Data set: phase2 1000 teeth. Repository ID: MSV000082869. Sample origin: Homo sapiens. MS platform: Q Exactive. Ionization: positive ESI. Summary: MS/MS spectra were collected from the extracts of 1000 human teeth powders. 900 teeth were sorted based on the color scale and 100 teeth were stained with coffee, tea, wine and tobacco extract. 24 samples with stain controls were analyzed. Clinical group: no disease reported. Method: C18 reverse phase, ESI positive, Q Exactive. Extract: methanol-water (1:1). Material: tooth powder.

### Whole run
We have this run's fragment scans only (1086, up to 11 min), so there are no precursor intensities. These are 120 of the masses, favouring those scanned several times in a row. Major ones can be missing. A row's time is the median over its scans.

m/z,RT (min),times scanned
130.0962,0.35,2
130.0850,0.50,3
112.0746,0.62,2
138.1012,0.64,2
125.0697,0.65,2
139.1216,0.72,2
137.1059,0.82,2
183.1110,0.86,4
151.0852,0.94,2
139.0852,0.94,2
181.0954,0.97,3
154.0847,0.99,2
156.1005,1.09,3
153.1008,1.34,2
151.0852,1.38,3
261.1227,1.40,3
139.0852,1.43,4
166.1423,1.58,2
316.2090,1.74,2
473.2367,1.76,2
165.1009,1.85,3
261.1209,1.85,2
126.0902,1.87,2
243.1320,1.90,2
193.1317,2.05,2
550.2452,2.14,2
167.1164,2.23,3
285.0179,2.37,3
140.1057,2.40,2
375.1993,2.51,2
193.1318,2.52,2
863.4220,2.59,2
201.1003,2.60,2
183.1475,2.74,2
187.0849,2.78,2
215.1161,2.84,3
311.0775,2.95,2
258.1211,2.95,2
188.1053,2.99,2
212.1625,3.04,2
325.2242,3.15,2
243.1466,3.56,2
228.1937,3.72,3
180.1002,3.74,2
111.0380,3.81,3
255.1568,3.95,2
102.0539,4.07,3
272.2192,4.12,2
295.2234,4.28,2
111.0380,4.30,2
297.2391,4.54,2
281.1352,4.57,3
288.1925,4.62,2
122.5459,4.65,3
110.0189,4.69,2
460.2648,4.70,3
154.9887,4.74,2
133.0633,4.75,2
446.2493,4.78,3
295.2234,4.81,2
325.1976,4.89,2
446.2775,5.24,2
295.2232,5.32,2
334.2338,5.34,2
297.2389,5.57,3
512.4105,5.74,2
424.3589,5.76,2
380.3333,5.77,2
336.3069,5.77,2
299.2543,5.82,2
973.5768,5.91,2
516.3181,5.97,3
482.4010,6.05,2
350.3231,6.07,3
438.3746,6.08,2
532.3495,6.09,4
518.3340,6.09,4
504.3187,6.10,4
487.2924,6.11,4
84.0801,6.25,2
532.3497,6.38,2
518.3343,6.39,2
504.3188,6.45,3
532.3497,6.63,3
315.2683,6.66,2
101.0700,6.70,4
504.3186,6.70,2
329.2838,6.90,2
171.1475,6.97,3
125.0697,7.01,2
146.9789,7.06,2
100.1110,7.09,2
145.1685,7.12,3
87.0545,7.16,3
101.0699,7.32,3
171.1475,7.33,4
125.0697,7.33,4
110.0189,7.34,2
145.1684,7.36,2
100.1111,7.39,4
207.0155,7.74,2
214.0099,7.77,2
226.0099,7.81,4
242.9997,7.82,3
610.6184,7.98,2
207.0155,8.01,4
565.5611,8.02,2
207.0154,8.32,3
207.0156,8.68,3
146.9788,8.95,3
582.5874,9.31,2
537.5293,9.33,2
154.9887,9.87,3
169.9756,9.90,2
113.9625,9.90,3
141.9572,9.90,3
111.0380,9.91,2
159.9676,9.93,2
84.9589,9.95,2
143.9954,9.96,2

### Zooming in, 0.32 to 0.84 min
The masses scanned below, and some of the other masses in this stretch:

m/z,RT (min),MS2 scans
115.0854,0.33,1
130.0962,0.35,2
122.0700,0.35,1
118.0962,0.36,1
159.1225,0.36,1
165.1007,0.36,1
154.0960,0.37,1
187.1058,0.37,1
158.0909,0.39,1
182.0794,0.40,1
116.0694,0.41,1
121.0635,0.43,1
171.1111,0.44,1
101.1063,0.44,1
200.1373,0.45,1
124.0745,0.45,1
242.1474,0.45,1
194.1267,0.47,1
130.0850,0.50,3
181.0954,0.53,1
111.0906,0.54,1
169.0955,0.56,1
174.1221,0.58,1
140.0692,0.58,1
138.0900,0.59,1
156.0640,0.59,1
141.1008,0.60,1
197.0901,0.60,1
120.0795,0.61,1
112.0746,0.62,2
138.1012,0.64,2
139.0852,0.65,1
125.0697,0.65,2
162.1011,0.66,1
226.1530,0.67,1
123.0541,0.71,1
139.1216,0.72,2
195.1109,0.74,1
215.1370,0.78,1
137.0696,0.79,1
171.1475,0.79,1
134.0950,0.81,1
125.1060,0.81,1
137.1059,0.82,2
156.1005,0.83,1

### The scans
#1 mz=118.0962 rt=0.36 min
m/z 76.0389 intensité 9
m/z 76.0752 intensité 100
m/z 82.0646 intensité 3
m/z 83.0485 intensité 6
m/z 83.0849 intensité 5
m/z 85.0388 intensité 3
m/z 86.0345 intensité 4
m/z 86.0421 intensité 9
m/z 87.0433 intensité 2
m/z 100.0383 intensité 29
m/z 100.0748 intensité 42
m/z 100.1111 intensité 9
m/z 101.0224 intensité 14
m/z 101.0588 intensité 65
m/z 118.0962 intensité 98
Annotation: Tentative composition C4H12N3O+.

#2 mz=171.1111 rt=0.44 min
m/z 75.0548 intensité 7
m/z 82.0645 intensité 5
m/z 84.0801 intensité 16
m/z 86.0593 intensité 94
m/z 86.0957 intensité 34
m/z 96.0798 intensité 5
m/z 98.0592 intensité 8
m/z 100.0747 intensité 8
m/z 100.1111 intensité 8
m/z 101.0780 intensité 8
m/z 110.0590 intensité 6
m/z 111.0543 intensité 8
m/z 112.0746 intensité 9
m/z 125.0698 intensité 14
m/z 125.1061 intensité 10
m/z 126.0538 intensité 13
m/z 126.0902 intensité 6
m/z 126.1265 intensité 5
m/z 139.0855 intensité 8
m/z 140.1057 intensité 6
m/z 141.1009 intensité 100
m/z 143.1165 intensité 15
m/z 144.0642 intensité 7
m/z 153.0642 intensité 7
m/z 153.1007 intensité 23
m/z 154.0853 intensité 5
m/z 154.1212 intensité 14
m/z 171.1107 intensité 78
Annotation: Ion formula C8H15N2O2+; adduct and structure open. (p = 0.98).
Peak formulas, by exact mass: m/z 75.0548 C2H7N2O+ (C6H8O lost); m/z 82.0645 C5H8N+ (C3H7NO2 lost); m/z 84.0801 C5H10N+ (C3H5NO2 lost); m/z 86.0593 C4H8NO+ (C4H7NO lost); m/z 86.0957 C5H12N+ (C3H3NO2 lost); m/z 96.0798 C6H10N+ (C2H5NO2 lost); m/z 98.0592 C5H8NO+ (C3H7NO lost); m/z 100.0747 C5H10NO+ (C3H5NO lost); m/z 100.1111 C6H14N+ (C2HNO2 lost); m/z 110.0590 C6H8NO+ (C2H7NO lost); m/z 111.0543 C5H7N2O+ (C3H8O lost); m/z 112.0746 C6H10NO+ (C2H5NO lost); m/z 125.0698 C6H9N2O+ (C2H6O lost); m/z 125.1061 C7H13N2+ (CH2O2 lost); m/z 126.0538 C6H8NO2+ (C2H7N lost); m/z 126.0902 C7H12NO+ (CH3NO lost); m/z 139.0855 C7H11N2O+ (CH4O lost); m/z 141.1009 C7H13N2O+ (CH2O lost); m/z 143.1165 C7H15N2O+ (CO lost); m/z 153.1007 C8H13N2O+ (H2O lost); m/z 154.0853 C8H12NO2+ (NH3 lost); m/z 171.1107 C8H15N2O2+ (precursor)

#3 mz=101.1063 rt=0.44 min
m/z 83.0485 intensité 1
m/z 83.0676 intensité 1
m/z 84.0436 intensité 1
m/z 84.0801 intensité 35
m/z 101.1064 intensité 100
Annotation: C5H13N2+; most likely C5H12N2 as [M+H]+. No structure assigned. (p = 0.91).
Peak formulas, by exact mass: m/z 84.0801 C5H10N+ (NH3 lost); m/z 101.1064 C5H13N2+ (precursor)
Possible structures for C5H12N2 [M+H]+ (probability): piperidin-4-amine, NC1CCNCC1 0.15; NCC1CCCN1 0.07; 2-(1-aminoethyl)cyclopropan-1-amine, CC(N)C1CC1N 0.05; none of these 0.73

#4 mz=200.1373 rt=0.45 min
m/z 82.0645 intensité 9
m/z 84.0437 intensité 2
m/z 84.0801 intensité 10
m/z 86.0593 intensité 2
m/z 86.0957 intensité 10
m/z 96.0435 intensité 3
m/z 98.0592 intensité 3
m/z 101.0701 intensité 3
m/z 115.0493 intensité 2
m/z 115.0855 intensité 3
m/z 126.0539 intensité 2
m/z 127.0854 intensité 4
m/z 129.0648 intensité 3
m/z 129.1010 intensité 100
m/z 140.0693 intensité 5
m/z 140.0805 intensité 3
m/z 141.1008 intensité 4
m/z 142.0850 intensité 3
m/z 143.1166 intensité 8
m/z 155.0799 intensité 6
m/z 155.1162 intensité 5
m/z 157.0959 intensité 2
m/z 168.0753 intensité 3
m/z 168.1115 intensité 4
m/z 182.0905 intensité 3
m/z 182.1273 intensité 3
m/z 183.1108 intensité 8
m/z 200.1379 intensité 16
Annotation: C9H18N3O2+; most likely C9H17N3O2 as [M+H]+. No structure assigned. (p = 0.83).
Peak formulas, by exact mass: m/z 82.0645 C5H8N+; m/z 84.0801 C5H10N+; m/z 86.0957 C5H12N+; m/z 127.0854 C6H11N2O+ (C3H7NO lost); m/z 129.1010 C6H13N2O+ (C3H5NO lost); m/z 140.0693 C7H10NO2+ (C2H8N2 lost); m/z 143.1166 C7H15N2O+ (C2H3NO lost); m/z 155.0799 C7H11N2O2+ (C2H7N lost); m/z 155.1162 C8H15N2O+ (CH3NO lost); m/z 183.1108 C9H15N2O2+ (NH3 lost); m/z 200.1379 C9H18N3O2+ (precursor)

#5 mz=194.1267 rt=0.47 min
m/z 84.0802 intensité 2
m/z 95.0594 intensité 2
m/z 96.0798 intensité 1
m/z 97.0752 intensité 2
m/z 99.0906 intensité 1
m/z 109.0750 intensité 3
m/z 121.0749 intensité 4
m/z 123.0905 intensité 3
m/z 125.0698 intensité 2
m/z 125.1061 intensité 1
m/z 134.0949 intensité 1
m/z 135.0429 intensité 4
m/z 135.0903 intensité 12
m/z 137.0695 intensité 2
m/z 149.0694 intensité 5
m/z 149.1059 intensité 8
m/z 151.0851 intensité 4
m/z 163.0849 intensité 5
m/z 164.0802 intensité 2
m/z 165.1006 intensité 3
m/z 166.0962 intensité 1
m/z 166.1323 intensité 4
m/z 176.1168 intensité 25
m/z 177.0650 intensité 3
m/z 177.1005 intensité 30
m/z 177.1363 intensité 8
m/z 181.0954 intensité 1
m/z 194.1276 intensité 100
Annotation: Ion formula C10H16N3O+; adduct and structure open. (p = 0.99).
Peak formulas, by exact mass: m/z 84.0802 C5H10N+; m/z 95.0594 C5H7N2+ (C5H9NO lost); m/z 96.0798 C6H10N+ (C4H6N2O lost); m/z 97.0752 C5H9N2+ (C5H7NO lost); m/z 109.0750 C6H9N2+ (C4H7NO lost); m/z 121.0749 C7H9N2+ (C3H7NO lost); m/z 123.0905 C7H11N2+ (C3H5NO lost); m/z 125.0698 C6H9N2O+ (C4H7N lost); m/z 125.1061 C7H13N2+ (C3H3NO lost); m/z 135.0903 C8H11N2+ (C2H5NO lost); m/z 137.0695 C7H9N2O+ (C3H7N lost); m/z 149.0694 C8H9N2O+ (C2H7N lost); m/z 149.1059 C9H13N2+ (CH3NO lost); m/z 151.0851 C8H11N2O+ (C2H5N lost); m/z 163.0849 C9H11N2O+ (CH5N lost); m/z 164.0802 C8H10N3O+ (C2H6 lost); m/z 165.1006 C9H13N2O+ (CH3N lost); m/z 166.1323 C9H16N3+ (CO lost); m/z 176.1168 C10H14N3+ (H2O lost); m/z 177.1005 C10H13N2O+ (NH3 lost); m/z 194.1276 C10H16N3O+ (precursor)

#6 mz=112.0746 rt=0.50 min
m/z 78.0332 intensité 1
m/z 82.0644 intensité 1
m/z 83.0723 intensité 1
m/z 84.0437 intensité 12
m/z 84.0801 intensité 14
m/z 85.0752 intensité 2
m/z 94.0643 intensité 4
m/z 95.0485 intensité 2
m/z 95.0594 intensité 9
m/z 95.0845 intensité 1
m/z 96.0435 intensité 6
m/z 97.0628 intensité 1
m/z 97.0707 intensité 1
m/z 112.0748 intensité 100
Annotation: Ion formula C6H10NO+; adduct and structure open. (p = 0.99).
Peak formulas, by exact mass: m/z 78.0332 C5H4N+; m/z 82.0644 C5H8N+ (CH2O lost); m/z 84.0437 C4H6NO+ (C2H4 lost); m/z 84.0801 C5H10N+ (CO lost); m/z 94.0643 C6H8N+ (H2O lost); m/z 95.0485 C6H7O+ (NH3 lost); m/z 96.0435 C5H6NO+ (CH4 lost); m/z 112.0748 C6H10NO+ (precursor)

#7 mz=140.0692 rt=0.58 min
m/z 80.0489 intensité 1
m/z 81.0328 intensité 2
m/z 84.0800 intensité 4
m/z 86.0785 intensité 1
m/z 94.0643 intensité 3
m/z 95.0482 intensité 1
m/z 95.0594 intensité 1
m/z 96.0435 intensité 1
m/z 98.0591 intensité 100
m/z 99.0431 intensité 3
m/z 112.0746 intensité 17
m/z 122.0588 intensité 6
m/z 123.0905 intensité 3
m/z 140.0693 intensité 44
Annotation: Ion formula C7H10NO2+; adduct and structure open. (p = 1.00).
Peak formulas, by exact mass: m/z 84.0800 C5H10N+ (C2O2 lost); m/z 98.0591 C5H8NO+ (C2H2O lost); m/z 112.0746 C6H10NO+ (CO lost); m/z 122.0588 C7H8NO+ (H2O lost); m/z 140.0693 C7H10NO2+ (precursor)

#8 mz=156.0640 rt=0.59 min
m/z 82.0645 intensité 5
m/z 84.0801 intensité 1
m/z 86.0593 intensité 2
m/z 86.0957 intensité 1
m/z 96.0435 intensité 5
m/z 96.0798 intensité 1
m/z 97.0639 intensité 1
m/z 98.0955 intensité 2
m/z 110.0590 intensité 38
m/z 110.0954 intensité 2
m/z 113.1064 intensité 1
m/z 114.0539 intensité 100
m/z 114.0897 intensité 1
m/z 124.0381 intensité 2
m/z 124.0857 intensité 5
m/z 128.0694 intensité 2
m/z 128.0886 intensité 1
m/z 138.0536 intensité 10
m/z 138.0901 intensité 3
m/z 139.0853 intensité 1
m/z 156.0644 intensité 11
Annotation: Ion formula C7H10NO3+; adduct and structure open. (p = 0.99).
Peak formulas, by exact mass: m/z 82.0645 C5H8N+ (C2H2O3 lost); m/z 96.0435 C5H6NO+ (C2H4O2 lost); m/z 110.0590 C6H8NO+ (CH2O2 lost); m/z 114.0539 C5H8NO2+ (C2H2O lost); m/z 138.0536 C7H8NO2+ (H2O lost); m/z 156.0644 C7H10NO3+ (precursor)

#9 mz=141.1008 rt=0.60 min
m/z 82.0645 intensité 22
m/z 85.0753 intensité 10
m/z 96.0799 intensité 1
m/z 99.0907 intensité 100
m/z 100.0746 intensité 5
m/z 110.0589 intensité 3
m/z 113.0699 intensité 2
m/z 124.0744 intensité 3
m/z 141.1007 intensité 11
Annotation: Ion formula C7H13N2O+; adduct and structure open. (p = 1.00).
Peak formulas, by exact mass: m/z 82.0645 C5H8N+ (C2H5NO lost); m/z 85.0753 C4H9N2+ (C3H4O lost); m/z 99.0907 C5H11N2+ (C2H2O lost); m/z 100.0746 C5H10NO+ (C2H3N lost); m/z 141.1007 C7H13N2O+ (precursor)

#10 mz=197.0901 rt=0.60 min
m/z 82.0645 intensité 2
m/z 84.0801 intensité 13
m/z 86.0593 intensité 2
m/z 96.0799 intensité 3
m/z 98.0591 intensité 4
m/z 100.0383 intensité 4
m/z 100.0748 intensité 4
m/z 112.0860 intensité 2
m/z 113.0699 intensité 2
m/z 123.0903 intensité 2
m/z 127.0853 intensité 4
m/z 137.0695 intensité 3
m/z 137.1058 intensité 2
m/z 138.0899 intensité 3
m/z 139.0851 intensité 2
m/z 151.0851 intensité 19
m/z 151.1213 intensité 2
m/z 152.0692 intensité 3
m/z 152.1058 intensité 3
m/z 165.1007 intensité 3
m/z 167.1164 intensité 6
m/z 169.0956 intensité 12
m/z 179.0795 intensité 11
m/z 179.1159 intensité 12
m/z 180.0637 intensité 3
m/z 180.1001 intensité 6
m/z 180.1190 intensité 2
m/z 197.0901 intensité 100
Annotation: Ion formula C9H13N2O3+; adduct and structure open. (p = 0.99).
Peak formulas, by exact mass: m/z 82.0645 C5H8N+; m/z 84.0801 C5H10N+; m/z 86.0593 C4H8NO+; m/z 96.0799 C6H10N+; m/z 98.0591 C5H8NO+ (C4H5NO2 lost); m/z 100.0383 C4H6NO2+ (C5H7NO lost); m/z 100.0748 C5H10NO+ (C4H3NO2 lost); m/z 113.0699 C5H9N2O+ (C4H4O2 lost); m/z 123.0903 C7H11N2+ (C2H2O3 lost); m/z 127.0853 C6H11N2O+ (C3H2O2 lost); m/z 137.0695 C7H9N2O+ (C2H4O2 lost); m/z 138.0899 C8H12NO+ (CHNO2 lost); m/z 139.0851 C7H11N2O+ (C2H2O2 lost); m/z 151.0851 C8H11N2O+ (CH2O2 lost); m/z 152.0692 C8H10NO2+ (CH3NO lost); m/z 169.0956 C8H13N2O2+ (CO lost); m/z 179.0795 C9H11N2O2+ (H2O lost); m/z 180.0637 C9H10NO3+ (NH3 lost); m/z 197.0901 C9H13N2O3+ (precursor)

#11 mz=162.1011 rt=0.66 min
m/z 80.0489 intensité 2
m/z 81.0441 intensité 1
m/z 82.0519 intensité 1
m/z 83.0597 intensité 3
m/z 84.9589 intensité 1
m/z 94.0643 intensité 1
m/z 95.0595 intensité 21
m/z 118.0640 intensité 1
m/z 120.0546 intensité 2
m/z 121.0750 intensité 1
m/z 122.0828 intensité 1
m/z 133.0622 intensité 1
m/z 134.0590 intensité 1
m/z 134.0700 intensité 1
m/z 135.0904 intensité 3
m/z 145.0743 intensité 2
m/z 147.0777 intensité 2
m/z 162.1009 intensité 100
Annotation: Ion formula C9H12N3+; adduct and structure open. (p = 0.99).
Peak formulas, by exact mass: m/z 80.0489 C5H6N+ (C4H6N2 lost); m/z 81.0441 C4H5N2+ (C5H7N lost); m/z 83.0597 C4H7N2+ (C5H5N lost); m/z 94.0643 C6H8N+ (C3H4N2 lost); m/z 95.0595 C5H7N2+ (C4H5N lost); m/z 118.0640 C8H8N+ (CH4N2 lost); m/z 120.0546 C6H6N3+ (C3H6 lost); m/z 121.0750 C7H9N2+ (C2H3N lost); m/z 134.0700 C7H8N3+ (C2H4 lost); m/z 135.0904 C8H11N2+ (HCN lost); m/z 145.0743 C9H9N2+ (NH3 lost); m/z 162.1009 C9H12N3+ (precursor)

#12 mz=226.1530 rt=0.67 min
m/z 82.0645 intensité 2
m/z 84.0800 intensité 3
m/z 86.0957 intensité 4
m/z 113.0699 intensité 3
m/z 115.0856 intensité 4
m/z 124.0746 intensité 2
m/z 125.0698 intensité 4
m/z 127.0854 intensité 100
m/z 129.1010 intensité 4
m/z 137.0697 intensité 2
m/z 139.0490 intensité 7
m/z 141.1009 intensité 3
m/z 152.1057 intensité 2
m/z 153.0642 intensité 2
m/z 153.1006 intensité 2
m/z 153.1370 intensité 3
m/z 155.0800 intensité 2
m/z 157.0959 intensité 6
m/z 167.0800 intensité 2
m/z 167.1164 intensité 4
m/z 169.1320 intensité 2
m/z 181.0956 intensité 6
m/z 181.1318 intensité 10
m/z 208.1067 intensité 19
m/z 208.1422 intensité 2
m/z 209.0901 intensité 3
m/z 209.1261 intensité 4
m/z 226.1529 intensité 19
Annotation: C11H20N3O2+; most likely C11H19N3O2 as [M+H]+. No structure assigned. (p = 0.75).
Peak formulas, by exact mass: m/z 125.0698 C6H9N2O+; m/z 127.0854 C6H11N2O+ (C5H9NO lost); m/z 129.1010 C6H13N2O+ (C5H7NO lost); m/z 139.0490 C6H7N2O2+ (C5H13N lost); m/z 157.0959 C7H13N2O2+ (C4H7N lost); m/z 181.0956 C9H13N2O2+ (C2H7N lost); m/z 181.1318 C10H17N2O+ (CH3NO lost); m/z 209.1261 C11H17N2O2+ (NH3 lost); m/z 226.1529 C11H20N3O2+ (precursor)

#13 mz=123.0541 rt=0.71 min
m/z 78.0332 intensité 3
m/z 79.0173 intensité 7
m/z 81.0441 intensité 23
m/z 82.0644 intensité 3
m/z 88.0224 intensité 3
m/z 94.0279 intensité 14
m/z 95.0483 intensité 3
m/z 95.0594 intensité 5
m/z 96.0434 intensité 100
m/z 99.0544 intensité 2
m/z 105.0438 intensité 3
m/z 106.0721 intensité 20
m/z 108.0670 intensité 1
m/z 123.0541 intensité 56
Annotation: C6H7N2O+; most likely C6H6N2O as [M+H]+. No structure assigned. (p = 0.91).
Peak formulas, by exact mass: m/z 79.0173 C5H3O+ (CH4N2 lost); m/z 81.0441 C4H5N2+ (C2H2O lost); m/z 94.0279 C5H4NO+ (CH3N lost); m/z 95.0594 C5H7N2+ (CO lost); m/z 96.0434 C5H6NO+ (HCN lost); m/z 123.0541 C6H7N2O+ (precursor)

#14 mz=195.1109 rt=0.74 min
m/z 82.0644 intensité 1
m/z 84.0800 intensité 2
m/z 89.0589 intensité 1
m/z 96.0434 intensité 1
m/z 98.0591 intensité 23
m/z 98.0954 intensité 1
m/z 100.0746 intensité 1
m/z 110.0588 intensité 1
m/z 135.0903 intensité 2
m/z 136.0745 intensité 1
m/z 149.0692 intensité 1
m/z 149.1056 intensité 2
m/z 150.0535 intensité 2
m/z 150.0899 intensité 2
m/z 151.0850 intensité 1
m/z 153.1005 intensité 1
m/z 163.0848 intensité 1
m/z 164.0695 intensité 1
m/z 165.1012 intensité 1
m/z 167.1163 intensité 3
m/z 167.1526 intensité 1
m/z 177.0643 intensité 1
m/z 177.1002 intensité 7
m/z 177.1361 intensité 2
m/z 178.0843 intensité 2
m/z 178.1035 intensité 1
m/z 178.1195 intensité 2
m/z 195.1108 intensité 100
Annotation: Ion formula C10H15N2O2+; adduct and structure open. (p = 0.99).
Peak formulas, by exact mass: m/z 84.0800 C5H10N+; m/z 98.0591 C5H8NO+ (C5H7NO lost); m/z 98.0954 C6H12N+ (C4H3NO2 lost); m/z 135.0903 C8H11N2+ (C2H4O2 lost); m/z 136.0745 C8H10NO+ (C2H5NO lost); m/z 149.1056 C9H13N2+ (CH2O2 lost); m/z 150.0535 C8H8NO2+ (C2H7N lost); m/z 150.0899 C9H12NO+ (CH3NO lost); m/z 167.1163 C9H15N2O+ (CO lost); m/z 177.1002 C10H13N2O+ (H2O lost); m/z 178.0843 C10H12NO2+ (NH3 lost); m/z 195.1108 C10H15N2O2+ (precursor)

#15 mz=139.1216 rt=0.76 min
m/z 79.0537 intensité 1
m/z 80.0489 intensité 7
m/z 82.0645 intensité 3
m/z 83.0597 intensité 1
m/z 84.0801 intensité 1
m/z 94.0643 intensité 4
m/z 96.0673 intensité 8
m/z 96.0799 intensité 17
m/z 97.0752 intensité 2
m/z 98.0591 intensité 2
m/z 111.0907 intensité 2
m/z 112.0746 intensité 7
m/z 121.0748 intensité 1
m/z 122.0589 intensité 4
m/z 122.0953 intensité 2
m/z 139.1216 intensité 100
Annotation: C8H15N2+; most likely C8H14N2 as [M+H]+. No structure assigned. (p = 0.88).
Peak formulas, by exact mass: m/z 79.0537 C6H7+ (C2H8N2 lost); m/z 80.0489 C5H6N+ (C3H9N lost); m/z 82.0645 C5H8N+ (C3H7N lost); m/z 83.0597 C4H7N2+ (C4H8 lost); m/z 94.0643 C6H8N+ (C2H7N lost); m/z 96.0799 C6H10N+ (C2H5N lost); m/z 97.0752 C5H9N2+ (C3H6 lost); m/z 111.0907 C6H11N2+ (C2H4 lost); m/z 122.0953 C8H12N+ (NH3 lost); m/z 139.1216 C8H15N2+ (precursor)

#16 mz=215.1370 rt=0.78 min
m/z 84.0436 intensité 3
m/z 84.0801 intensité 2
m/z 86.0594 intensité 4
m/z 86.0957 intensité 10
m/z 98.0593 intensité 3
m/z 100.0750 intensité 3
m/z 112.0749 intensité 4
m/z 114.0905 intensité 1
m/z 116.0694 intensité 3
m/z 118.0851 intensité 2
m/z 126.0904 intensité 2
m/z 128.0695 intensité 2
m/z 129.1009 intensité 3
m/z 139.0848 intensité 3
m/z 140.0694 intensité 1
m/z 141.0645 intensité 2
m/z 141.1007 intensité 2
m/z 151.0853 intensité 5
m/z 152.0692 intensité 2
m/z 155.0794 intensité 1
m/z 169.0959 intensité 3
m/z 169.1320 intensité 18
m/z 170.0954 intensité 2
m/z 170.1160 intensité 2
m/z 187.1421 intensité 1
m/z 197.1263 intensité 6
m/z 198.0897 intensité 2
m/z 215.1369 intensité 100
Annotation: C10H19N2O3+; most likely C10H18N2O3 as [M+H]+. No structure assigned. (p = 0.84).
Peak formulas, by exact mass: m/z 84.0436 C4H6NO+; m/z 84.0801 C5H10N+; m/z 86.0594 C4H8NO+; m/z 86.0957 C5H12N+; m/z 98.0593 C5H8NO+; m/z 100.0750 C5H10NO+; m/z 112.0749 C6H10NO+; m/z 114.0905 C6H12NO+; m/z 116.0694 C5H10NO2+ (C5H9NO lost); m/z 118.0851 C5H12NO2+ (C5H7NO lost); m/z 126.0904 C7H12NO+ (C3H7NO2 lost); m/z 128.0695 C6H10NO2+ (C4H9NO lost); m/z 129.1009 C6H13N2O+ (C4H6O2 lost); m/z 139.0848 C7H11N2O+ (C3H8O2 lost); m/z 140.0694 C7H10NO2+ (C3H9NO lost); m/z 141.0645 C6H9N2O2+ (C4H10O lost); m/z 141.1007 C7H13N2O+ (C3H6O2 lost); m/z 151.0853 C8H11N2O+; m/z 152.0692 C8H10NO2+; m/z 155.0794 C7H11N2O2+ (C3H8O lost); m/z 169.0959 C8H13N2O2+ (C2H6O lost); m/z 169.1320 C9H17N2O+ (CH2O2 lost); m/z 170.1160 C9H16NO2+ (CH3NO lost); m/z 187.1421 C9H19N2O2+ (CO lost); m/z 197.1263 C10H17N2O2+ (H2O lost); m/z 215.1369 C10H19N2O3+ (precursor)
Possible structures for C10H18N2O3 [M+H]+ (probability): H-Pro-Val-OH, CC(C)C(NC(=O)C1CCCN1)C(=O)O 0.20; none of these 0.80

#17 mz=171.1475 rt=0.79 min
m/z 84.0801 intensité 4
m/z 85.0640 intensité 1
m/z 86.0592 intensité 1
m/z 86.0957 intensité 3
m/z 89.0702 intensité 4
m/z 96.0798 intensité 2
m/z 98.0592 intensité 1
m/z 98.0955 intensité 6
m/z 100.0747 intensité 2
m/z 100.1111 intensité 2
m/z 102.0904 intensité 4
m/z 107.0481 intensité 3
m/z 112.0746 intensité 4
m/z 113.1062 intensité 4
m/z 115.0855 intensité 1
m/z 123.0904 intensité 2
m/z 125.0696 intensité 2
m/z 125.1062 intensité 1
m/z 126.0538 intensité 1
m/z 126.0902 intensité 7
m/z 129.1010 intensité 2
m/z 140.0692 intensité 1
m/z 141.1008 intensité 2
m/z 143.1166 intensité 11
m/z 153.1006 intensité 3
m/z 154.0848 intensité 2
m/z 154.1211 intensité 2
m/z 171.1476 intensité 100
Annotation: C9H19N2O+; most likely C9H18N2O as [M+H]+. No structure assigned. (p = 0.96).
Peak formulas, by exact mass: m/z 84.0801 C5H10N+ (C4H9NO lost); m/z 85.0640 C5H9O+ (C4H10N2 lost); m/z 86.0592 C4H8NO+ (C5H11N lost); m/z 86.0957 C5H12N+ (C4H7NO lost); m/z 89.0702 C3H9N2O+ (C6H10 lost); m/z 96.0798 C6H10N+ (C3H9NO lost); m/z 98.0592 C5H8NO+ (C4H11N lost); m/z 98.0955 C6H12N+ (C3H7NO lost); m/z 100.0747 C5H10NO+ (C4H9N lost); m/z 100.1111 C6H14N+ (C3H5NO lost); m/z 102.0904 C5H12NO+ (C4H7N lost); m/z 112.0746 C6H10NO+ (C3H9N lost); m/z 113.1062 C6H13N2+ (C3H6O lost); m/z 115.0855 C5H11N2O+ (C4H8 lost); m/z 123.0904 C7H11N2+; m/z 125.1062 C7H13N2+ (C2H6O lost); m/z 126.0902 C7H12NO+ (C2H7N lost); m/z 129.1010 C6H13N2O+ (C3H6 lost); m/z 141.1008 C7H13N2O+ (C2H6 lost); m/z 143.1166 C7H15N2O+ (C2H4 lost); m/z 154.1211 C9H16NO+ (NH3 lost); m/z 171.1476 C9H19N2O+ (precursor)

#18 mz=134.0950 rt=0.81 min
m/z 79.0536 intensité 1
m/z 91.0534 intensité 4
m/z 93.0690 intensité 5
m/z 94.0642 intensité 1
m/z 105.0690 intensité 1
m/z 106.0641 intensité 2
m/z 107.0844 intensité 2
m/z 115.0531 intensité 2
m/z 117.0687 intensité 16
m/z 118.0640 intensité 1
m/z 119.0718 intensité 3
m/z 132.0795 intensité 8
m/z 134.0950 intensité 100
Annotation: Ion formula C9H12N+; adduct and structure open. (p = 1.00).
Peak formulas, by exact mass: m/z 91.0534 C7H7+ (C2H5N lost); m/z 93.0690 C7H9+ (C2H3N lost); m/z 94.0642 C6H8N+ (C3H4 lost); m/z 105.0690 C8H9+ (CH3N lost); m/z 106.0641 C7H8N+ (C2H4 lost); m/z 107.0844 C8H11+ (HCN lost); m/z 117.0687 C9H9+ (NH3 lost); m/z 118.0640 C8H8N+ (CH4 lost); m/z 134.0950 C9H12N+ (precursor)

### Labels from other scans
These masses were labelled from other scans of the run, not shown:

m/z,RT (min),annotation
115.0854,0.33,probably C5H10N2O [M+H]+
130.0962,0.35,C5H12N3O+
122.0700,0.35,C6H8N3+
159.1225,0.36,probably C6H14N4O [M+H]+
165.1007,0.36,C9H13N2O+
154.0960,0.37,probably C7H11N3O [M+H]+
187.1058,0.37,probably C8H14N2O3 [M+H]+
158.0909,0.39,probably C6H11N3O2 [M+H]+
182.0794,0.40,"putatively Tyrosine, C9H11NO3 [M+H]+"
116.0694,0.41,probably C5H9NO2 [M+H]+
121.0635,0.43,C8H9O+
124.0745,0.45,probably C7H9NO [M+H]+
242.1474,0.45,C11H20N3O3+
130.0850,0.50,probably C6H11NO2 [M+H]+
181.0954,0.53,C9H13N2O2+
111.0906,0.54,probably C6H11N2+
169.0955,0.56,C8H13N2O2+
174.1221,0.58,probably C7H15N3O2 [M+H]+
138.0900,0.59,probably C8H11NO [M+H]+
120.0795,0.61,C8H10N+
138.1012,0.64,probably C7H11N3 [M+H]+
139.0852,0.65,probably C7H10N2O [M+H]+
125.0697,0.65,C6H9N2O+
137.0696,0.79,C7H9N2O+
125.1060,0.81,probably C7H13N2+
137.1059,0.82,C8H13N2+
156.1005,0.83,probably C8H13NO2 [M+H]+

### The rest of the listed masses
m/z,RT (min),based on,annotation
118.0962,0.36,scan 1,tentatively C4H12N3O+
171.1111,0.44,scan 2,C8H15N2O2+
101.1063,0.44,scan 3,probably C5H12N2 [M+H]+
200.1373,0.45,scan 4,probably C9H17N3O2 [M+H]+
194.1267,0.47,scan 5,C10H16N3O+
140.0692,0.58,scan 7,C7H10NO2+
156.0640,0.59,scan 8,C7H10NO3+
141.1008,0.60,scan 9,C7H13N2O+
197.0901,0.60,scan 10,C9H13N2O3+
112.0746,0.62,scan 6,C6H10NO+
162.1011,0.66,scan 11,C9H12N3+
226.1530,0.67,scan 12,probably C11H19N3O2 [M+H]+
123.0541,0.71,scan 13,probably C6H6N2O [M+H]+
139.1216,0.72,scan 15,probably C8H14N2 [M+H]+
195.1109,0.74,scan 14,C10H15N2O2+
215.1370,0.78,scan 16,probably C10H18N2O3 [M+H]+
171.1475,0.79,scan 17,probably C9H18N2O [M+H]+
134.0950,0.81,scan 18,C9H12N+